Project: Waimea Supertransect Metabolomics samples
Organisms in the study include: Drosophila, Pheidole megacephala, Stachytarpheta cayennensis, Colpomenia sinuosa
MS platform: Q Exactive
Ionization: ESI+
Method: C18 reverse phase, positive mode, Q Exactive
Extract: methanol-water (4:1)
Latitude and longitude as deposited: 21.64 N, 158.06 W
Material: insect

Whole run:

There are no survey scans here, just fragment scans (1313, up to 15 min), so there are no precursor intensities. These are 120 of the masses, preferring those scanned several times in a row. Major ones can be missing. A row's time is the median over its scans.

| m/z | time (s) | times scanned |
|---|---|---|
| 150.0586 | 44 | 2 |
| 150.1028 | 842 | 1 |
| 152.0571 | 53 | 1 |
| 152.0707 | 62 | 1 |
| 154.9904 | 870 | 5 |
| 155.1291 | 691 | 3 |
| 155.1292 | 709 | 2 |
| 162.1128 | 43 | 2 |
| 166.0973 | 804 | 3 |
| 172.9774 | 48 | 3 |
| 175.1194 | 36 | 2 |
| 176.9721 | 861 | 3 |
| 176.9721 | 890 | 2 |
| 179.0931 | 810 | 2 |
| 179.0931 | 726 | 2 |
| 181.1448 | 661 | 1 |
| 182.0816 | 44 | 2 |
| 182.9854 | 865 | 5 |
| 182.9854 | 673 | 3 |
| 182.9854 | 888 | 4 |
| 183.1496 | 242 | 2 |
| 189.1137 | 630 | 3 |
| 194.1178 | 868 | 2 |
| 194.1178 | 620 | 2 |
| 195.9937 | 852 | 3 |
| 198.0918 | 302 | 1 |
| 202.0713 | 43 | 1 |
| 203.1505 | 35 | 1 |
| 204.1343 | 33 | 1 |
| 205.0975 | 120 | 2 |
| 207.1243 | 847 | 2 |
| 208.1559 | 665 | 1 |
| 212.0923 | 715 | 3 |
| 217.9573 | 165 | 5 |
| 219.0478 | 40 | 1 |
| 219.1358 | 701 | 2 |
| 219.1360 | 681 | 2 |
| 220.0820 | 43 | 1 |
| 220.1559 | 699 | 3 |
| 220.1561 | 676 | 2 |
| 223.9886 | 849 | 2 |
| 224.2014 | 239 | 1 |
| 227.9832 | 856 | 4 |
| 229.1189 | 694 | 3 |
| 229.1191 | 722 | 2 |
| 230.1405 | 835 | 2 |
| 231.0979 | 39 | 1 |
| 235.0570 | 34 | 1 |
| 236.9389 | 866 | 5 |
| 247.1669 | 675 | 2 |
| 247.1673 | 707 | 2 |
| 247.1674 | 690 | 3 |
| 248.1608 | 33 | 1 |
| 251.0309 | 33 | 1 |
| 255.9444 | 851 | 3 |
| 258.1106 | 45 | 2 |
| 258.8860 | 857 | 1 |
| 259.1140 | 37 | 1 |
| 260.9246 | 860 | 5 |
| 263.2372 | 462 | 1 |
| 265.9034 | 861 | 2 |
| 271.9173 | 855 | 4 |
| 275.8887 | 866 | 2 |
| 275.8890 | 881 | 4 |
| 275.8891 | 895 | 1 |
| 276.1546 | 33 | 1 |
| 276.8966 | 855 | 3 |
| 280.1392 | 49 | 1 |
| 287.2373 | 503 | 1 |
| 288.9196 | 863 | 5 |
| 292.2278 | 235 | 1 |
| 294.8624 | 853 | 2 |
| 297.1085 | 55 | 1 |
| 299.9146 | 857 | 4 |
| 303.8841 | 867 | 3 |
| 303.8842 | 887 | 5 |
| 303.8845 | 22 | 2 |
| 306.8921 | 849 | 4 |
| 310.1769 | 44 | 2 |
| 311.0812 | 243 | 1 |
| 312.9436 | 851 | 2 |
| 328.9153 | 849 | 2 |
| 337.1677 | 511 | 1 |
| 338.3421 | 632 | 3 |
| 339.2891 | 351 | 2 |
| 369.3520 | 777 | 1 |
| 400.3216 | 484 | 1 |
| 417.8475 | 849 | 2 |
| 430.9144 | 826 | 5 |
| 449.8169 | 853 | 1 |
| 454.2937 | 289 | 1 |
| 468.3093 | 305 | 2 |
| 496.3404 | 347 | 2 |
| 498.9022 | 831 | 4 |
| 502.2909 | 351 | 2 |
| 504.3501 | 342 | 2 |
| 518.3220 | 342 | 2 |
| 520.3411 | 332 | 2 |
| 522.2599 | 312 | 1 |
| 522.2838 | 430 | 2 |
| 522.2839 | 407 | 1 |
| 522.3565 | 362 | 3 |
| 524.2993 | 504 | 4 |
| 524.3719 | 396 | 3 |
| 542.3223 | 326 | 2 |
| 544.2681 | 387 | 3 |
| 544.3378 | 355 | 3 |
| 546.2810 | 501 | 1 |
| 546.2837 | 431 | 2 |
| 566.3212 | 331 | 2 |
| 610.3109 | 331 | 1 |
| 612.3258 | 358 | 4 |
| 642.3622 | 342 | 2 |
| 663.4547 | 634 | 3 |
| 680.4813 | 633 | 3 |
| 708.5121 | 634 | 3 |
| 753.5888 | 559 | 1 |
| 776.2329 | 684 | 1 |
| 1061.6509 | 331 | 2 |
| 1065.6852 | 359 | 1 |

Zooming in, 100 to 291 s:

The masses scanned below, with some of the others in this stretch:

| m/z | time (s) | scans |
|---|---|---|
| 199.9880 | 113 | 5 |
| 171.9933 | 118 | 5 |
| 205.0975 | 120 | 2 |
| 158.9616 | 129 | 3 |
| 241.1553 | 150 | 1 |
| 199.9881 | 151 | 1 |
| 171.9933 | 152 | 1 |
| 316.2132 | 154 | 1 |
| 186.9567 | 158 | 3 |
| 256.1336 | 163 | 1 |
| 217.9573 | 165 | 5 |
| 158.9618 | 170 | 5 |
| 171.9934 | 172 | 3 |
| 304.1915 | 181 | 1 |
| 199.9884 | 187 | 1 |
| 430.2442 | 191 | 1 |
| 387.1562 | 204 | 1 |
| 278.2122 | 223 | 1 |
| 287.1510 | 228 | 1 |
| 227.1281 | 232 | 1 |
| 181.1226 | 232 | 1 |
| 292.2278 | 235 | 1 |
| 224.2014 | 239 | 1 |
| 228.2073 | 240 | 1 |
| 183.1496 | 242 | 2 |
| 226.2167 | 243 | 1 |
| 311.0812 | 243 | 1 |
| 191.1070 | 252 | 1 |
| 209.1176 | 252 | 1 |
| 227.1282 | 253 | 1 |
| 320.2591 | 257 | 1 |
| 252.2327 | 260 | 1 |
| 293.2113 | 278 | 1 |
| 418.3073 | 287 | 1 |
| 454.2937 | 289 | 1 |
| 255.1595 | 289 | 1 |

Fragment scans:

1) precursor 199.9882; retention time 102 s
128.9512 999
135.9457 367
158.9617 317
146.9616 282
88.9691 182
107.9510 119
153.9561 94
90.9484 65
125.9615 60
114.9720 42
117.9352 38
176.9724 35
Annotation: Reads as inorganic or metal-containing ion.

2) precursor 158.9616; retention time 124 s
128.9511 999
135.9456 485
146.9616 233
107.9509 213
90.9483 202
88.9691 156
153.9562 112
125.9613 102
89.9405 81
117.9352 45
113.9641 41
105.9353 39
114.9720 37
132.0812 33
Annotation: Reads as salt cluster ion.

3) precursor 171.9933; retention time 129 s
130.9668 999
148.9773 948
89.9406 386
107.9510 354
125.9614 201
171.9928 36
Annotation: Reads as inorganic or metal-containing ion.

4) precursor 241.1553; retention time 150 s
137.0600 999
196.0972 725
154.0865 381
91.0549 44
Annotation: C12H21N2O3+; most likely C12H17NO3 as [M+NH4]+. No structure assigned. Likely class: Phenols.
Fragment ions: 91.0549 C7H7+; 137.0600 C8H9O2+; 154.0865 C8H12NO2+ (loss of C4H9NO); 196.0972 C10H14NO3+ (loss of C2H7N)
Candidates for C12H17NO3 [M+NH4]+, with the chance of each: 21% N-[2-(3,4-dihydroxyphenyl)ethyl]butanamide, CCCC(=O)NCCc1ccc(O)c(O)c1 (in silico); 79% something else

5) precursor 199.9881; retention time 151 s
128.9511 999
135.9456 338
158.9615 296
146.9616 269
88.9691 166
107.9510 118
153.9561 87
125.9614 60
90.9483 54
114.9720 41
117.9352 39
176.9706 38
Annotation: Reads as inorganic or metal-containing ion.

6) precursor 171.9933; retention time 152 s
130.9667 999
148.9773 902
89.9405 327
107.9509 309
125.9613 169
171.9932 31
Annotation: Reads as inorganic or metal-containing ion.

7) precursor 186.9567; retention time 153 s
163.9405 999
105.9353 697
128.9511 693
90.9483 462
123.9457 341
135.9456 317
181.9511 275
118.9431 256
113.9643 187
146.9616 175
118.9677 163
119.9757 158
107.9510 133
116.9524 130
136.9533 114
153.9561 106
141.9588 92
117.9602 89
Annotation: Reads as inorganic or metal-containing ion.

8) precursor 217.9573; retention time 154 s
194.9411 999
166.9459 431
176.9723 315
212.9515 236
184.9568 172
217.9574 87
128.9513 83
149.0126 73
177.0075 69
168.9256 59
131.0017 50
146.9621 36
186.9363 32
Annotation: Reads as inorganic or metal-containing ion.

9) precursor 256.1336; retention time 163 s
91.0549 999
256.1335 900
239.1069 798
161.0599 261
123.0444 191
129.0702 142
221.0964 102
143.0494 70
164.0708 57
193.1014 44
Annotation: Ion formula C16H18NO2+; adduct and structure open. Likely class: Isoquinolines and derivatives.
Fragment ions: 91.0549 C7H7+; 123.0444 C7H7O2+; 129.0702 C10H9+; 143.0494 C10H7O+; 161.0599 C10H9O2+ (loss of C6H9N); 164.0708 C9H10NO2+ (loss of C7H8); 193.1014 C15H13+ (loss of CH5NO2); 221.0964 C16H13O+ (loss of H2O + NH3); 239.1069 C16H15O2+ (loss of NH3); 256.1335 precursor

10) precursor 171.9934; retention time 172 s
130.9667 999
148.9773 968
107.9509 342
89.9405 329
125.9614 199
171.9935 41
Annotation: Reads as inorganic or metal-containing ion.

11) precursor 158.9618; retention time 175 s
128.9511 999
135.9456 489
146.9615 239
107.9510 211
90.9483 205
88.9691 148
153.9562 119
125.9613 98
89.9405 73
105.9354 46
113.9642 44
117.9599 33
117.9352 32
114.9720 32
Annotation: Reads as salt cluster ion.

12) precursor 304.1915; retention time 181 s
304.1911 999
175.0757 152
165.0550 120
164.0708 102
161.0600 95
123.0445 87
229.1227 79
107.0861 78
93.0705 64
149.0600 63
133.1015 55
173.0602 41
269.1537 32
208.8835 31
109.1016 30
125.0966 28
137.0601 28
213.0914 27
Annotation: Best ion formula, uncertain: C18H26NO3+.
Fragment ions: 93.0705 C7H9+; 107.0861 C8H11+; 109.1016 C8H13+; 123.0445 C7H7O2+; 125.0966 C8H13O+; 133.1015 C10H13+; 137.0601 C8H9O2+; 149.0600 C9H9O2+; 161.0600 C10H9O2+; 164.0708 C9H10NO2+; 165.0550 C9H9O3+; 173.0602 C11H9O2+; 175.0757 C11H11O2+; 229.1227 C15H17O2+ (loss of C3H9NO); 304.1911 precursor

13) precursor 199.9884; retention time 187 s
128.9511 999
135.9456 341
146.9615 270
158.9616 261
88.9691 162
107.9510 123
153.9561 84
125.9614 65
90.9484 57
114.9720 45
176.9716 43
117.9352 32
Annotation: Reads as inorganic or metal-containing ion.

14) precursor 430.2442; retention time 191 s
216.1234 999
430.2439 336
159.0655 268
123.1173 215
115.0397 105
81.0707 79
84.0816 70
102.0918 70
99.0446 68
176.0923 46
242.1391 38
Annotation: [M+H]+ of C21H35NO8, probably COC(=O)CCC(=O)OCCN1C(C)(C)CC(OC(=O)CCC(=O)OC)CC1(C)C. Likely class: Carboxylic acids and derivatives.
Fragment ions: 81.0707 C6H9+; 84.0816 C5H10N+ tetrahydropyridinium (piperidine type); 99.0446 C5H7O2+; 102.0918 C5H12NO+; 115.0397 C5H7O3+ from *C(=O)CCC(=O)OC; 123.1173 C9H15+; 159.0655 C7H11O4+ from *CCOC(=O)CCC(=O)OC; 176.0923 C7H14NO4+; 216.1234 C10H18NO4+; 430.2439 precursor
Candidates for C21H35NO8 [M+H]+, with the chance of each: 77% COC(=O)CCC(=O)OCCN1C(C)(C)CC(OC(=O)CCC(=O)OC)CC1(C)C; 23% something else

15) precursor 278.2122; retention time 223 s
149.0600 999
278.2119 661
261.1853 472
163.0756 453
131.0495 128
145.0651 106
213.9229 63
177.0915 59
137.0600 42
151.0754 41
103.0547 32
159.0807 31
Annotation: Ion formula C17H28NO2+; adduct and structure open.
Fragment ions: 131.0495 C9H7O+; 137.0600 C8H9O2+; 145.0651 C10H9O+; 149.0600 C9H9O2+; 151.0754 C9H11O2+; 163.0756 C10H11O2+; 177.0915 C11H13O2+; 261.1853 C17H25O2+ (loss of NH3); 278.2119 precursor

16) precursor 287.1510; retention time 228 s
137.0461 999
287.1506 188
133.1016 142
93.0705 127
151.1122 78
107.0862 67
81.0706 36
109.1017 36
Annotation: Tentative formulas, best first: C15H19N4O2+, score 0.90. Top candidate: [M+H]+ of C15H18N4O2. Assuming C15H19N4O2+: fragment formulas: 151.1122 C10H15O+, 137.0461 C5H5N4O+, 133.1016 C10H13+, 107.0862 C8H11+, 93.0705 C7H9+.

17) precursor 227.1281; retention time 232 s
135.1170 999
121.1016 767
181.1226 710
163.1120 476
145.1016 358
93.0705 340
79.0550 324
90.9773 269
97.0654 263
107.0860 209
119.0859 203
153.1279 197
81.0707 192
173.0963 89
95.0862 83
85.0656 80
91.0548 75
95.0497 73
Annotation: C12H19O4+; most likely C12H18O4 as [M+H]+. No structure assigned.
Fragment ions: 79.0550 C6H7+; 81.0707 C6H9+; 85.0656 C5H9O+; 91.0548 C7H7+; 93.0705 C7H9+; 95.0497 C6H7O+; 95.0862 C7H11+; 97.0654 C6H9O+; 107.0860 C8H11+; 119.0859 C9H11+; 121.1016 C9H13+; 135.1170 C10H15+ (loss of C2H4O4); 145.1016 C11H13+; 153.1279 C10H17O+ (loss of C2H2O3); 163.1120 C11H15O+ (loss of CH2O2 + H2O); 173.0963 C12H13O+ (loss of 3 H2O); 181.1226 C11H17O2+ (loss of CH2O2)

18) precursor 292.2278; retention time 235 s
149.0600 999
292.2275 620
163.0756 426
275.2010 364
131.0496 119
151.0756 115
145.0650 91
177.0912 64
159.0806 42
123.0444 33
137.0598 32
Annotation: Ion formula C18H30NO2+; adduct and structure open.
Fragment ions: 131.0496 C9H7O+; 145.0650 C10H9O+; 149.0600 C9H9O2+; 151.0756 C9H11O2+; 159.0806 C11H11O+; 163.0756 C10H11O2+; 177.0912 C11H13O2+; 275.2010 C18H27O2+ (loss of NH3); 292.2275 precursor

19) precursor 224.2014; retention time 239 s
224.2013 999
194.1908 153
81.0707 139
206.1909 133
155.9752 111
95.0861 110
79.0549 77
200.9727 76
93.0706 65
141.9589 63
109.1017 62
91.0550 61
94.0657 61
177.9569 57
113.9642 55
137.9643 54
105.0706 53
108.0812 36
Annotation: Ion formula C14H26NO+; adduct and structure open.
Fragment ions: 79.0549 C6H7+; 81.0707 C6H9+; 91.0550 C7H7+; 93.0706 C7H9+; 94.0657 C6H8N+; 95.0861 C7H11+; 105.0706 C8H9+; 108.0812 C7H10N+; 109.1017 C8H13+; 194.1908 C13H24N+ (loss of CH2O); 206.1909 C14H24N+ (loss of H2O); 224.2013 precursor

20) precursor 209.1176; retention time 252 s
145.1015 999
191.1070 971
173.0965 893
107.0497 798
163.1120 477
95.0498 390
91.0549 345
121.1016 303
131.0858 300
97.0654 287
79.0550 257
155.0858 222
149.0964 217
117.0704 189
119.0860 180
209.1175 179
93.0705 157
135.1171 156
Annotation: Ion formula C12H17O3+; adduct and structure open.
Fragment ions: 79.0550 C6H7+; 91.0549 C7H7+; 93.0705 C7H9+; 95.0498 C6H7O+; 97.0654 C6H9O+; 107.0497 C7H7O+; 117.0704 C9H9+ (loss of C3H8O3); 119.0860 C9H11+ (loss of C3H6O3); 121.1016 C9H13+ (loss of C3H4O3); 131.0858 C10H11+ (loss of C2H6O3); 135.1171 C10H15+ (loss of C2H2O3); 145.1015 C11H13+ (loss of CH2O2 + H2O); 149.0964 C10H13O+ (loss of C2H4O2); 155.0858 C12H11+ (loss of 3 H2O); 163.1120 C11H15O+ (loss of CH2O2); 173.0965 C12H13O+ (loss of 2 H2O); 191.1070 C12H15O2+ (loss of H2O); 209.1175 precursor

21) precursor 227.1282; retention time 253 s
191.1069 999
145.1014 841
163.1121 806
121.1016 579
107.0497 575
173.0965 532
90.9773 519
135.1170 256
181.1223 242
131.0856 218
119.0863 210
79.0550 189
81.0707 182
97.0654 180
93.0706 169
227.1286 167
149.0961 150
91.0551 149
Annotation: Ion formula C12H19O4+; adduct and structure open.
Fragment ions: 79.0550 C6H7+; 81.0707 C6H9+; 91.0551 C7H7+; 93.0706 C7H9+; 97.0654 C6H9O+; 107.0497 C7H7O+; 119.0863 C9H11+; 121.1016 C9H13+; 131.0856 C10H11+; 135.1170 C10H15+ (loss of C2H4O4); 145.1014 C11H13+; 149.0961 C10H13O+ (loss of C2H6O3); 163.1121 C11H15O+ (loss of CH2O2 + H2O); 173.0965 C12H13O+ (loss of 3 H2O); 181.1223 C11H17O2+ (loss of CH2O2); 191.1069 C12H15O2+ (loss of 2 H2O); 227.1286 precursor

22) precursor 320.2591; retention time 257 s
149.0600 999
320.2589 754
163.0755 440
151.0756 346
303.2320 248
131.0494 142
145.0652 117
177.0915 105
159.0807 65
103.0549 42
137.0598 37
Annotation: Ion formula C20H34NO2+; adduct and structure open.
Fragment ions: 103.0549 C8H7+; 131.0494 C9H7O+; 145.0652 C10H9O+; 149.0600 C9H9O2+; 151.0756 C9H11O2+; 159.0807 C11H11O+; 163.0755 C10H11O2+; 177.0915 C11H13O2+; 320.2589 precursor

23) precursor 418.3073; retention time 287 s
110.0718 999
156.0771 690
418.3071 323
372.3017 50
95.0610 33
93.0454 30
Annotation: C24H40N3O3+; most likely C24H39N3O3 as [M+H]+. No structure assigned. Likely class: Carboxylic acids and derivatives.
Fragment ions: 110.0718 C5H8N3+; 156.0771 C6H10N3O2+; 372.3017 C23H38N3O+ (loss of CH2O2); 418.3071 precursor

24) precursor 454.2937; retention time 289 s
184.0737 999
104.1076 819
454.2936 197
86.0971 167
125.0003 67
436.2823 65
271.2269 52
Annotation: Fragments are those of a lysophosphatidylcholine. Mass fits LPC 13:0, C21H44NO7P, as [M+H]+.
Fragment ions: 86.0971 C5H12N+; 104.1076 C5H14NO+; 125.0003 C2H6O4P+; 184.0737 C5H15NO4P+; 454.2936 precursor

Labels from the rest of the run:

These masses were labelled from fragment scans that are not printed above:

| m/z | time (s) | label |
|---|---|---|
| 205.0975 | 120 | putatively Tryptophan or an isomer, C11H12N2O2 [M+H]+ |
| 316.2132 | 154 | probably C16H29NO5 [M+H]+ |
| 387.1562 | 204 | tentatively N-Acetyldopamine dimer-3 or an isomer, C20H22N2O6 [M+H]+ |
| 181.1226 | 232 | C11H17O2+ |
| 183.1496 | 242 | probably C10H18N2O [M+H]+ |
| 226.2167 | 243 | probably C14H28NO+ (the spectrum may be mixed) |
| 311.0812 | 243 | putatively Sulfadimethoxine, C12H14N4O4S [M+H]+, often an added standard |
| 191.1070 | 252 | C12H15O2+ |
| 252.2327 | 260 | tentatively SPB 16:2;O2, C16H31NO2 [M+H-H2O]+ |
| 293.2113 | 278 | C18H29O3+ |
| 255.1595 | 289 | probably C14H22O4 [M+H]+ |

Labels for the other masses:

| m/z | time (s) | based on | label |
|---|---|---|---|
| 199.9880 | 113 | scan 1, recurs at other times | probably an inorganic or metal-containing ion (perhaps background, or a peak's tail) |
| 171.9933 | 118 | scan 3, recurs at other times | probably an inorganic or metal-containing ion (perhaps background, or a peak's tail) |
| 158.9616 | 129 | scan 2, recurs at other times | probably a salt cluster ion (perhaps background, or a peak's tail) |
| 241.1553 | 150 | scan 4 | probably C12H17NO3 [M+NH4]+ |
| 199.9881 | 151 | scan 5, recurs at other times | probably an inorganic or metal-containing ion (perhaps background, or a peak's tail) |
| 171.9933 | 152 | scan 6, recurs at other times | probably an inorganic or metal-containing ion (perhaps background, or a peak's tail) |
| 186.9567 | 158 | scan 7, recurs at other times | probably an inorganic or metal-containing ion (perhaps background, or a peak's tail) |
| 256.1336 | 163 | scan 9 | C16H18NO2+ |
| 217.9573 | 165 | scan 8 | probably an inorganic or metal-containing ion |
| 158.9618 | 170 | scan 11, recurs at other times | probably a salt cluster ion (perhaps background, or a peak's tail) |
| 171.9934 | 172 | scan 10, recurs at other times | probably an inorganic or metal-containing ion (perhaps background, or a peak's tail) |
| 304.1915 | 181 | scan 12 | tentatively C18H26NO3+ |
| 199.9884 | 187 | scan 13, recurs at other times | probably an inorganic or metal-containing ion (perhaps background, or a peak's tail) |
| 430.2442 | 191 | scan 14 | likely COC(=O)CCC(=O)OCCN1C(C)(C)CC(OC(=O)CCC(=O)OC)CC1(C)C, C21H35NO8 [M+H]+, usually a lab contaminant |
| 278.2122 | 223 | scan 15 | C17H28NO2+ |
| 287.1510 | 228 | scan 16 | unknown |
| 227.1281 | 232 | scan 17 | probably C12H18O4 [M+H]+ |
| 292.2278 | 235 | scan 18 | C18H30NO2+ |
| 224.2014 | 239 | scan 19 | C14H26NO+ |
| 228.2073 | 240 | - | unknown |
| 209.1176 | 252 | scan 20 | C12H17O3+ |
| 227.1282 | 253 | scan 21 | C12H19O4+ |
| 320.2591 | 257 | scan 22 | C20H34NO2+ |
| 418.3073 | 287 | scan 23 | probably C24H39N3O3 [M+H]+ |
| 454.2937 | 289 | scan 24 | LPC 13:0, C21H44NO7P [M+H]+ |